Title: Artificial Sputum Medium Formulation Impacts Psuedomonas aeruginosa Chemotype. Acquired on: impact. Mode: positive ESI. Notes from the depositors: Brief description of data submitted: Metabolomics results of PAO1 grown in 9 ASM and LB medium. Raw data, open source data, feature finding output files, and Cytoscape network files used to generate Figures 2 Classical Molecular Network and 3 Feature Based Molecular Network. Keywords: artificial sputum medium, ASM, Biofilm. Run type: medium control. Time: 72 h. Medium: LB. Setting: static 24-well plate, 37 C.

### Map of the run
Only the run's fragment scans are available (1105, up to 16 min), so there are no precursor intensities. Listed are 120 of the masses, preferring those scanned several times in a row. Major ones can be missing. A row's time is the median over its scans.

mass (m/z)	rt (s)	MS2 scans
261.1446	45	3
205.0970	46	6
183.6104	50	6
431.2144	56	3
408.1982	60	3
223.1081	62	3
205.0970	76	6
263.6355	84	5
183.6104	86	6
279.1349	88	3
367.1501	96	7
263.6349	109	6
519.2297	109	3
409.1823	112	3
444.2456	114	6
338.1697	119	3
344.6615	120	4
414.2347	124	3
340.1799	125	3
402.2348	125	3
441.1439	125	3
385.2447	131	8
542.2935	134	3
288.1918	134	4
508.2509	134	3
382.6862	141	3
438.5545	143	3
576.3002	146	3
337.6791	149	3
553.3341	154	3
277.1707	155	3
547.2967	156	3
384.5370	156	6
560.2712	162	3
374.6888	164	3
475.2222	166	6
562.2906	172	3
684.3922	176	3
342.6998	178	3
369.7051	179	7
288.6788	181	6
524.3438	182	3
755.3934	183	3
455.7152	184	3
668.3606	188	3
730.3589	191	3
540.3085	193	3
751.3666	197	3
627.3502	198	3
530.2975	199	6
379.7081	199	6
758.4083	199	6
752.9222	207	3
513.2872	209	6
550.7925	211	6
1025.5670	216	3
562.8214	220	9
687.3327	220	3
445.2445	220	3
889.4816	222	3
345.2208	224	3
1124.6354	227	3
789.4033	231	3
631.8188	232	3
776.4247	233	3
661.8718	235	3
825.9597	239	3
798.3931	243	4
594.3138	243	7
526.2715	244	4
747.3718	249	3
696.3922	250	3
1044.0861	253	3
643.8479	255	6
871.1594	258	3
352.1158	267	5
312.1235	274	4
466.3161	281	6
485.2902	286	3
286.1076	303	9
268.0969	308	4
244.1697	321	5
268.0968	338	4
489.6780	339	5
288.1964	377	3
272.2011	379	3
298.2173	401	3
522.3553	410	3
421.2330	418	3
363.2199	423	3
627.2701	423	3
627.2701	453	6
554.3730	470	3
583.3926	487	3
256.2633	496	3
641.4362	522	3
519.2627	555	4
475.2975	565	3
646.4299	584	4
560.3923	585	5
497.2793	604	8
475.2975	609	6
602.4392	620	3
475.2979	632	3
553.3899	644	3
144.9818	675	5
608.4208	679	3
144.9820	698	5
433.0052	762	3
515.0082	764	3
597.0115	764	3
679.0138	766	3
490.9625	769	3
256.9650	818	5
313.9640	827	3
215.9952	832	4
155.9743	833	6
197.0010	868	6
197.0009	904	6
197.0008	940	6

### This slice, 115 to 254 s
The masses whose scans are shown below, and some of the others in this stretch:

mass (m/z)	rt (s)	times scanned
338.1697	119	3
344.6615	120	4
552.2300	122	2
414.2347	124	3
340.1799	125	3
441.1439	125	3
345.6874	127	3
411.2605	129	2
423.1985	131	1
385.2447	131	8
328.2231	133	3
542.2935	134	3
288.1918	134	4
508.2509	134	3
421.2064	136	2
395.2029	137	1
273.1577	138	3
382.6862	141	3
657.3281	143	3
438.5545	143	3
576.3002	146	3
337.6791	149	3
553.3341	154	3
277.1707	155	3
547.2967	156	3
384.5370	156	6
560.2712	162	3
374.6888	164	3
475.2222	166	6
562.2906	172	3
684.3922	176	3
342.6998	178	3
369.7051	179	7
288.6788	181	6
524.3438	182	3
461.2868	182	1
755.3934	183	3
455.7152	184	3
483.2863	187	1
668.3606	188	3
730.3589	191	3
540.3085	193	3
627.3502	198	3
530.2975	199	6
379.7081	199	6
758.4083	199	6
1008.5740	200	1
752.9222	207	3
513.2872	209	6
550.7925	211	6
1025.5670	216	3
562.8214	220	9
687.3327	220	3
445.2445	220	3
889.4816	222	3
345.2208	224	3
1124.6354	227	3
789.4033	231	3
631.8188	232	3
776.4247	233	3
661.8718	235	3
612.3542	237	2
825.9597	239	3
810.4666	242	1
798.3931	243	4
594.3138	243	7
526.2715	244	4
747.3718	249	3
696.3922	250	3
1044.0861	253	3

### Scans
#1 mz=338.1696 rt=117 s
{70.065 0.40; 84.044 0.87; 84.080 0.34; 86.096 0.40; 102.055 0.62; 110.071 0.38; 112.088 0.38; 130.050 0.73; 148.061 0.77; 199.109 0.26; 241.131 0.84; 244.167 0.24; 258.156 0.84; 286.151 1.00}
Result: Small ions: 130.050 C5H8NO3+, 110.071 C5H8N3+, 102.055 C4H8NO2+, 86.096 C5H12N+, 84.080 C5H10N+, 84.044 C4H6NO+, 70.065 C4H8N+.

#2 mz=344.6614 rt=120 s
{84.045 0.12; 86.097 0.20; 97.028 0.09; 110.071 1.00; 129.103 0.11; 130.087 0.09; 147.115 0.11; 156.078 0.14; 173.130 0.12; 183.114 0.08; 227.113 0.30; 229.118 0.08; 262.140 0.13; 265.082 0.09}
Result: Small ions: 129.103 C6H13N2O+, 110.071 C5H8N3+, 97.028 C5H5O2+, 86.097 C5H12N+, 84.045 C4H6NO+.

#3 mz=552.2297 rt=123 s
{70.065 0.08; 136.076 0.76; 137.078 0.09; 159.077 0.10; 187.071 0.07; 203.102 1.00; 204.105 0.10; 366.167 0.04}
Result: Tentatively CC(NC(=O)C(N)CC(=O)O)C(=O)NC(Cc1ccc(O)cc1)C(=O)N1CCCC1C(=O)NC(CO)C(=O)O or a related isomer (C24H33N5O10, [M+H]+). Likely class: Polypeptides.
Assigned peaks:
  203.102 C8H15N2O4+
  187.071 C7H11N2O4+
  136.076 C8H10NO+
  70.065 C4H8N+
Ranked candidates for C24H33N5O10 [M+H]+:
  CC(NC(=O)C(N)CC(=O)O)C(=O)NC(Cc1ccc(O)cc1)C(=O)N1CCCC1C(=O)NC(CO)C(=O)O, p=0.24
  NCC(=O)NC(CCC(=O)O)C(=O)NC(Cc1ccc(O)cc1)C(=O)N1CCCC1C(=O)NC(CO)C(=O)O (in silico), p=0.03
  not listed, p=0.73

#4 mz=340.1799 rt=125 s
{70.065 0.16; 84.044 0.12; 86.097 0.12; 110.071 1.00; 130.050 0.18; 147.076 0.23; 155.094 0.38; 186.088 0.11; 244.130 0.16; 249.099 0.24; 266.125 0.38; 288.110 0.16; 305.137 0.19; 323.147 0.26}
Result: Likely metal adduct ion.

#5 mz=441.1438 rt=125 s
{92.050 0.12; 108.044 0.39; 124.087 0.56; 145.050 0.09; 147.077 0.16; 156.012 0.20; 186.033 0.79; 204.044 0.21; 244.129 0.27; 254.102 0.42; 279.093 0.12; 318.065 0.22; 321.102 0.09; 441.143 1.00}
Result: [M+H]+ of C18H24N4O7S, probably Cc1cc(C)nc(NS(=O)(=O)c2ccc(NC3OC(CO)C(O)C(O)C3O)cc2)n1. Likely class: Benzene and substituted derivatives.
Assigned peaks:
  441.143 precursor
  321.102 C14H17N4O3S+ (loss of C4H8O4)
  318.065 C12H16NO7S+ (loss of C6H9N3)
  254.102 C12H16NO5+ (loss of C6H9N3O2S)
  244.129 C10H18N3O4+ (loss of C8H7NO3S)
  156.012 C6H6NO2S+
  147.077 C5H11N2O3+
  124.087 C6H10N3+
  108.044 C6H6NO+
  92.050 C6H6N+
Ranked candidates for C18H24N4O7S [M+H]+:
  Cc1cc(C)nc(NS(=O)(=O)c2ccc(NC3OC(CO)C(O)C(O)C3O)cc2)n1, p=0.76
  not listed, p=0.24

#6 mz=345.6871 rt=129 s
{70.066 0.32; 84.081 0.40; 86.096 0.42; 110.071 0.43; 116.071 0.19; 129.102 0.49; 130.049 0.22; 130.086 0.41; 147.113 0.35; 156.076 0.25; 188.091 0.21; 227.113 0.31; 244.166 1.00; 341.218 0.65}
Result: Small ions: 130.049 C5H8NO3+, 129.102 C6H13N2O+, 110.071 C5H8N3+, 86.096 C5H12N+, 84.081 C5H10N+, 70.066 C4H8N+.

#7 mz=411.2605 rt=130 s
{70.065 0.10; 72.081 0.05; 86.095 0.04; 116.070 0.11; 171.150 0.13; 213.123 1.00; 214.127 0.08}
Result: [M+H]+ of C20H34N4O5; probably CC(C)C(N)C(=O)NC(C(=O)N1CCCC1C(=O)N1CCCC1C(=O)O)C(C)C or a near isomer. Likely class: Polypeptides.
Assigned peaks:
  213.123 C10H17N2O3+ (loss of C10H18N2O2)
  116.070 C5H10NO2+
  72.081 C4H10N+
  70.065 C4H8N+

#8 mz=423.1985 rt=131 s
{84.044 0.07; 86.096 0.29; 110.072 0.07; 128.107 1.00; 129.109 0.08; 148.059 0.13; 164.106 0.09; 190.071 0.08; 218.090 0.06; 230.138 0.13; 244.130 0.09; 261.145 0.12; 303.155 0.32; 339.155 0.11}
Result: Tentatively N-Fructosyl isoleucylglutamate, CCC(C)C(NCC1(O)OCC(O)C(O)C1O)C(=O)NC(CCC(=O)O)C(=O)O or a related isomer (C17H30N2O10, [M+H]+). Likely class: Carboxylic acids and derivatives.
Assigned peaks:
  339.155 C16H23N2O6+
  303.155 C13H23N2O6+ (loss of C4H8O4)
  261.145 C11H21N2O5+ (loss of C6H10O5)
  230.138 C11H20NO4+ (loss of C6H11NO6)
  190.071 C7H12NO5+
  164.106 C10H14NO+
  148.059 C5H10NO4+
  128.107 C7H14NO+
  86.096 C5H12N+
  84.044 C4H6NO+
Ranked candidates for C17H30N2O10 [M+H]+:
  N-Fructosyl isoleucylglutamate, CCC(C)C(NCC1(O)OCC(O)C(O)C1O)C(=O)NC(CCC(=O)O)C(=O)O, p=0.17
  not listed, p=0.83

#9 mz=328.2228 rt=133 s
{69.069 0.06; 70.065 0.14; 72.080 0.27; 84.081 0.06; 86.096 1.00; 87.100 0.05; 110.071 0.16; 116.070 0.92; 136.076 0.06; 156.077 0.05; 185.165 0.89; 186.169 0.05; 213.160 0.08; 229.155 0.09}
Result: Likely formula C16H29N3O4 ([M+H]+, ion C16H30N3O4+). Likely class: Carboxylic acids and derivatives.
Assigned peaks:
  213.160 C11H21N2O2+ (loss of C5H9NO2)
  185.165 C10H21N2O+ (loss of C6H9NO3)
  156.077 C6H10N3O2+ (loss of C10H20O2)
  136.076 C8H10NO+ (loss of C8H20N2O3)
  116.070 C5H10NO2+
  110.071 C5H8N3+
  86.096 C5H12N+
  84.081 C5H10N+
  72.080 C4H10N+
  70.065 C4H8N+
Ranked candidates for C16H29N3O4 [M+H]+:
  Ile-Val-Pro, CCC(C)C(N)C(=O)NC(C(=O)N1CCCC1C(=O)O)C(C)C, p=0.10
  Val-Ile-Pro, CCC(C)C(NC(=O)C(N)C(C)C)C(=O)N1CCCC1C(=O)O, p=0.08
  Leu-Val-Pro, CC(C)CC(N)C(=O)NC(C(=O)N1CCCC1C(=O)O)C(C)C, p=0.06
  Val-Leu-Pro, CC(C)CC(NC(=O)C(N)C(C)C)C(=O)N1CCCC1C(=O)O, p=0.04
  not listed, p=0.72

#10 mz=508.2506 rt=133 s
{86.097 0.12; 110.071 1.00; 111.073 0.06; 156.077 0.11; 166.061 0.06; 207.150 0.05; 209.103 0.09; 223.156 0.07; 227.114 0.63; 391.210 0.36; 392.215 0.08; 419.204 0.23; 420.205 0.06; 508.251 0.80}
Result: Likely formula C22H33N7O7 ([M+H]+, ion C22H34N7O7+). Likely class: Polypeptides.
Assigned peaks:
  508.251 precursor
  419.204 C19H27N6O5+ (loss of C3H7NO2)
  227.114 C9H15N4O3+
  223.156 C11H19N4O+
  209.103 C9H13N4O2+
  166.061 C7H8N3O2+
  156.077 C6H10N3O2+
  110.071 C5H8N3+
  86.097 C5H12N+
Ranked candidates for C22H33N7O7 [M+H]+:
  CC(C)CC(NC(=O)CNC(=O)C1CCC(=O)N1)C(=O)NC(Cc1cnc[nH]1)C(=O)NC(C)C(=O)O (in silico), p=0.12
  CCC(C)C(NC(=O)CNC(=O)C1CCC(=O)N1)C(=O)NC(Cc1cnc[nH]1)C(=O)NC(C)C(=O)O (in silico), p=0.07
  not listed, p=0.81

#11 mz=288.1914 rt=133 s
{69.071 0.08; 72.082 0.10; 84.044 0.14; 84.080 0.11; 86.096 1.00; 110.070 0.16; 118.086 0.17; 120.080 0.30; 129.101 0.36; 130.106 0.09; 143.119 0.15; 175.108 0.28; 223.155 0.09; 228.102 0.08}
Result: Likely formula C13H25N3O4 ([M+H]+, ion C13H26N3O4+). A better scan would help confirm this.
Assigned peaks:
  175.108 C7H15N2O3+ (loss of C6H11NO)
  129.101 C6H13N2O+ (loss of C7H13NO3)
  120.080 C8H10N+
  118.086 C5H12NO2+ (loss of C8H14N2O2)
  110.070 C5H8N3+ (loss of C8H18O4)
  86.096 C5H12N+
  84.080 C5H10N+
  84.044 C4H6NO+
  69.071 C5H9+
Ranked candidates for C13H25N3O4 [M+H]+:
  Ile-Gly-Val, CCC(C)C(N)C(=O)NCC(=O)NC(C(=O)O)C(C)C, p=0.11
  Leu-Gly-Val, CC(C)CC(N)C(=O)NCC(=O)NC(C(=O)O)C(C)C, p=0.09
  not listed, p=0.80

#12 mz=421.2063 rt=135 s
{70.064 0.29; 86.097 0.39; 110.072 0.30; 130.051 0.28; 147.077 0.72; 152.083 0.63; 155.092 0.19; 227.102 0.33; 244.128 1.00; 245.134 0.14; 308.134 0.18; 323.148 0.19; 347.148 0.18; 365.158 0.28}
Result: Small ions: 155.092 C6H11N4O+, 86.097 C5H12N+, 70.064 C4H8N+.

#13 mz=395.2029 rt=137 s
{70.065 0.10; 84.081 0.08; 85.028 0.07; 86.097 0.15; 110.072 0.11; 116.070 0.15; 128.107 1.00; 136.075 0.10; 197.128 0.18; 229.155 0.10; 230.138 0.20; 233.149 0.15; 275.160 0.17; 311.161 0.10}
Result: Ion formula probably C16H31N2O9+. Another ion of the same compound would help confirm this.
Assigned peaks:
  311.161 C15H23N2O5+
  275.160 C12H23N2O5+ (loss of C4H8O4)
  233.149 C10H21N2O4+ (loss of C6H10O5)
  230.138 C11H20NO4+ (loss of C5H11NO5)
  229.155 C11H21N2O3+ (loss of C5H10O6)
  197.128 C10H17N2O2+ (loss of C6H14O7)
  136.075 C8H10NO+
  128.107 C7H14NO+
  116.070 C5H10NO2+
  86.097 C5H12N+
  85.028 C4H5O2+
  84.081 C5H10N+
  70.065 C4H8N+

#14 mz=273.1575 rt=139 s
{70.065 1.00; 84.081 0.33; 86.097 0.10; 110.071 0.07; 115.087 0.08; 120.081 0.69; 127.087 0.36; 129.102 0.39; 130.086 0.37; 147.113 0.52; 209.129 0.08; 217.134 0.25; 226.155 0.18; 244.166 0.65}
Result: Small ions: 130.086 C6H12NO2+, 129.102 C6H13N2O+, 127.087 C6H11N2O+, 120.081 C8H10N+, 115.087 C5H11N2O+, 86.097 C5H12N+, 84.081 C5H10N+, 70.065 C4H8N+.

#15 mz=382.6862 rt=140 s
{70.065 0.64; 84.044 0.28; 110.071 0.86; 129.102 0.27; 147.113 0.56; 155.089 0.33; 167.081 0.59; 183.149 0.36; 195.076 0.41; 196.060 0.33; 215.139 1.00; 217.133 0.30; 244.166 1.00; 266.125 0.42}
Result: Small ions: 167.081 C8H11N2O2+, 147.113 C6H15N2O2+, 129.102 C6H13N2O+, 110.071 C5H8N3+, 84.044 C4H6NO+, 70.065 C4H8N+.

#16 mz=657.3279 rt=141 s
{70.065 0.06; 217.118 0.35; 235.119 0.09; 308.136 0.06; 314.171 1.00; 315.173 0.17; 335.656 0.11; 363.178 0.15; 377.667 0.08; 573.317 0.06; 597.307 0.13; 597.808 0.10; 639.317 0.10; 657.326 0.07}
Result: Precursor loses C2H4O2 to 597.307. Small ions: 70.065 C4H8N+. Formula candidates: C37H45N4O7+, score 0.20.

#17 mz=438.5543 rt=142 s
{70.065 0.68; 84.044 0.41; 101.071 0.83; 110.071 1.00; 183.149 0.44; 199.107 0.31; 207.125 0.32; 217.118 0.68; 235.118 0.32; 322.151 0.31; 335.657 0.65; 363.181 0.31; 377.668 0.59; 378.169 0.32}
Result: Small ions: 110.071 C5H8N3+, 101.071 C4H9N2O+, 84.044 C4H6NO+, 70.065 C4H8N+.

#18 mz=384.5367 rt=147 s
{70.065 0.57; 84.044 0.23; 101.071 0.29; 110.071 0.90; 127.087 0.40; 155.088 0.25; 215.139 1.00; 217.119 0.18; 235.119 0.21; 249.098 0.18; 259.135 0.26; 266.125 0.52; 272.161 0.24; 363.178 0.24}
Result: Small ions: 127.087 C6H11N2O+, 101.071 C4H9N2O+, 84.044 C4H6NO+, 70.065 C4H8N+.

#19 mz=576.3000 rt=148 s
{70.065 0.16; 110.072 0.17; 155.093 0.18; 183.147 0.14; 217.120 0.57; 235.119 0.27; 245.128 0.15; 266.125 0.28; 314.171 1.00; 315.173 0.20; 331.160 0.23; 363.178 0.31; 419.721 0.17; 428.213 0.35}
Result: Ion formula probably C23H42N7O10+. The call may need more than this one scan.
Assigned peaks:
  428.213 C18H30N5O7+ (loss of C5H12N2O3)
  266.125 C11H16N5O3+
  245.128 C14H17N2O2+
  235.119 C11H15N4O2+
  217.120 C10H13N6+
  155.093 C6H11N4O+
  110.072 C5H8N3+
  70.065 C4H8N+

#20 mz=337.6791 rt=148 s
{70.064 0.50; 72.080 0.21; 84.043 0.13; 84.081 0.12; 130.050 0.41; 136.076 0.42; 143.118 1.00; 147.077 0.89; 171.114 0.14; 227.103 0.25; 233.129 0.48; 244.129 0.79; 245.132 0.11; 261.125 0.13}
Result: Small ions: 72.080 C4H10N+, 70.064 C4H8N+.

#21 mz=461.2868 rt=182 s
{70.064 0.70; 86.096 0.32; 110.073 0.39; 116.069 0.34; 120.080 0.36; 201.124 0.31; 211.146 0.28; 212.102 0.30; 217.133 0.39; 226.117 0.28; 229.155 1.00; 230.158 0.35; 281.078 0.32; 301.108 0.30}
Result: Small ions: 120.080 C8H10N+, 86.096 C5H12N+, 70.064 C4H8N+.

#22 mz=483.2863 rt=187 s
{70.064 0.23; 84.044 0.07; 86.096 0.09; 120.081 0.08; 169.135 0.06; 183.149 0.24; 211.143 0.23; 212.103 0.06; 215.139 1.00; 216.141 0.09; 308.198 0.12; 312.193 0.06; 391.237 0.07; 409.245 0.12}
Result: Small ions: 120.081 C8H10N+, 86.096 C5H12N+, 84.044 C4H6NO+, 70.064 C4H8N+.

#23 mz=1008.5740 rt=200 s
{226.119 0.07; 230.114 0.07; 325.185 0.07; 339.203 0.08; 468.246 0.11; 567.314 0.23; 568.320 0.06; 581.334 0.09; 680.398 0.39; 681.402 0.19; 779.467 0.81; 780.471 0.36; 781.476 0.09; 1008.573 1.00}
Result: Tentatively CCC(C)C(NC(=O)C(CCC(=O)O)NC(=O)C(CC(C)C)NC(=O)C(CCC(N)=O)NC(=O)C1CCCN1C(=O)C(N)C(C)C)C(=O)NC(C(=O)N1CCCC1C(=O)NC(CC(N)=O)C(=O)O)C(C)C or a related isomer (C46H77N11O14, [M+H]+).
Assigned peaks:
  1008.573 precursor
  230.114 C10H12N7+
  226.119 C10H16N3O3+

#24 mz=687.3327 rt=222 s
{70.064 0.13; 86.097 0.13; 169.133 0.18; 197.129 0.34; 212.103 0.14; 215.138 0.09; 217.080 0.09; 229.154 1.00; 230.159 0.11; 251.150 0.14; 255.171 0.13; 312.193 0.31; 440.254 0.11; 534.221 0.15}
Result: Small ions: 70.064 C4H8N+.

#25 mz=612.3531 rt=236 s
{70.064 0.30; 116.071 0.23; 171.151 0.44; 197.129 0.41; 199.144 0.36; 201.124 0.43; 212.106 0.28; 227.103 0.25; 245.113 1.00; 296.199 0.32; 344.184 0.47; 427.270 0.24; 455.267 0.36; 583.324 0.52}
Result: Unassigned.

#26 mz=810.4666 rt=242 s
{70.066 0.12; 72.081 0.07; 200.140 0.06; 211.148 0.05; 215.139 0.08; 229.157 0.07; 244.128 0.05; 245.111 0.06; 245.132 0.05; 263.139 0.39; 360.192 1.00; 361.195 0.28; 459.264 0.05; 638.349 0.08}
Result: Small ions: 72.081 C4H10N+, 70.066 C4H8N+.

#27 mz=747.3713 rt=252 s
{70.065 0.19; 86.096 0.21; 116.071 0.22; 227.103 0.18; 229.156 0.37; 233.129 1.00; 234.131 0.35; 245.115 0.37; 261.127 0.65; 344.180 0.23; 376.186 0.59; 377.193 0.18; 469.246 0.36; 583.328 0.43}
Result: Likely formula C39H50N6O9 ([M+H]+, ion C39H51N6O9+). A better scan would help confirm this.
Assigned peaks:
  469.246 C30H33N2O3+
  376.186 C19H26N3O5+
  344.180 C15H26N3O6+
  261.127 C19H17O+
  245.115 C11H13N6O+
  233.129 C13H17N2O2+
  229.156 C14H19N3+•
  116.071 C5H10NO2+
  86.096 C5H12N+
  70.065 C4H8N+

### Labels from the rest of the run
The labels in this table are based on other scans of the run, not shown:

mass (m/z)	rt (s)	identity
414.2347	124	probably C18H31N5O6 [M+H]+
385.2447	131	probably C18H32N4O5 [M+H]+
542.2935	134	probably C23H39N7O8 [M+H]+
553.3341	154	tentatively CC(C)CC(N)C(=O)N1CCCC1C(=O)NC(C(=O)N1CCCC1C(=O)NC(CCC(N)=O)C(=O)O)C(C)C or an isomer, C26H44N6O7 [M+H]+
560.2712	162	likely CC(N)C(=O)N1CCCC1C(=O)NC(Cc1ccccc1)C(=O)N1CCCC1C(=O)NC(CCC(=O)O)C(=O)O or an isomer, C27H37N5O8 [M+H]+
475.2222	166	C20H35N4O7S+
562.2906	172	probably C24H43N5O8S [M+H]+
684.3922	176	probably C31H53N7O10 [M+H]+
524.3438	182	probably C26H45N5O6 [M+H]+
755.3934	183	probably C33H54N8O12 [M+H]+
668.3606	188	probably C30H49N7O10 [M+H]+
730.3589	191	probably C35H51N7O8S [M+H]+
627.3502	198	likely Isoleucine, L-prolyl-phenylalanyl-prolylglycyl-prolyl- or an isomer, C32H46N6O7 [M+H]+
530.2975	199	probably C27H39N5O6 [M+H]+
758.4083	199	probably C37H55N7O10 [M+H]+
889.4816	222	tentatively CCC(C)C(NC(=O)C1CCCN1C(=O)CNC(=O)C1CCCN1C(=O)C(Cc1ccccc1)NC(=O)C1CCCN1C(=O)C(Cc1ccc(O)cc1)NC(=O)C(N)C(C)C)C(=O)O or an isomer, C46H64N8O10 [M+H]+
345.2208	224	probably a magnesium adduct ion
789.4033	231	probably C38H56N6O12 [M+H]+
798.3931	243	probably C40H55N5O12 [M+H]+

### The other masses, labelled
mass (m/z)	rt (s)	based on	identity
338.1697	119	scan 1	unlabelled
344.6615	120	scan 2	unlabelled
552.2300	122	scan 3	tentatively CC(NC(=O)C(N)CC(=O)O)C(=O)NC(Cc1ccc(O)cc1)C(=O)N1CCCC1C(=O)NC(CO)C(=O)O or an isomer, C24H33N5O10 [M+H]+
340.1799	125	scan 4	probably a metal adduct ion
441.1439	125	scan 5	likely Cc1cc(C)nc(NS(=O)(=O)c2ccc(NC3OC(CO)C(O)C(O)C3O)cc2)n1, C18H24N4O7S [M+H]+
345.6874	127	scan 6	unlabelled
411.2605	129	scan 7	likely CC(C)C(N)C(=O)NC(C(=O)N1CCCC1C(=O)N1CCCC1C(=O)O)C(C)C or an isomer, C20H34N4O5 [M+H]+
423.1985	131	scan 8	tentatively N-Fructosyl isoleucylglutamate or an isomer, C17H30N2O10 [M+H]+
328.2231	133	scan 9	probably C16H29N3O4 [M+H]+
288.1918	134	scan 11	probably C13H25N3O4 [M+H]+
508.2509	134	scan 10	probably C22H33N7O7 [M+H]+
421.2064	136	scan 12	unlabelled
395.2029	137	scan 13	tentatively C16H31N2O9+
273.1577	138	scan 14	unlabelled
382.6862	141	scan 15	unlabelled
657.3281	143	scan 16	unlabelled
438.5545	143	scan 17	unlabelled
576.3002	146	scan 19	tentatively C23H42N7O10+
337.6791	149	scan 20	unlabelled
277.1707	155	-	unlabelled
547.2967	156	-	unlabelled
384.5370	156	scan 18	unlabelled
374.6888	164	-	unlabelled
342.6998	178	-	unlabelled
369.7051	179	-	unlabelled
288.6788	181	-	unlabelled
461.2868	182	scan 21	unlabelled
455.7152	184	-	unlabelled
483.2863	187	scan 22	unlabelled
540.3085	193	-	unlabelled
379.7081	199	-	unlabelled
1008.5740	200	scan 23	tentatively CCC(C)C(NC(=O)C(CCC(=O)O)NC(=O)C(CC(C)C)NC(=O)C(CCC(N)=O)NC(=O)C1CCCN1C(=O)C(N)C(C)C)C(=O)NC(C(=O)N1CCCC1C(=O)NC(CC(N)=O)C(=O)O)C(C)C or an isomer, C46H77N11O14 [M+H]+
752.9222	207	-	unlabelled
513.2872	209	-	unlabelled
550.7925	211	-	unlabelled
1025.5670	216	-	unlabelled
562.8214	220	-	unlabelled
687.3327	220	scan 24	unlabelled
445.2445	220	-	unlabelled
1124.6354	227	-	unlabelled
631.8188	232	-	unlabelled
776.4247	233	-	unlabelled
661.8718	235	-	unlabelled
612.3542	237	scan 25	unlabelled
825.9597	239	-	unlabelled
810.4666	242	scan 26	unlabelled
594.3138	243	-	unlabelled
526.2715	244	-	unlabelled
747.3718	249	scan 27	probably C39H50N6O9 [M+H]+
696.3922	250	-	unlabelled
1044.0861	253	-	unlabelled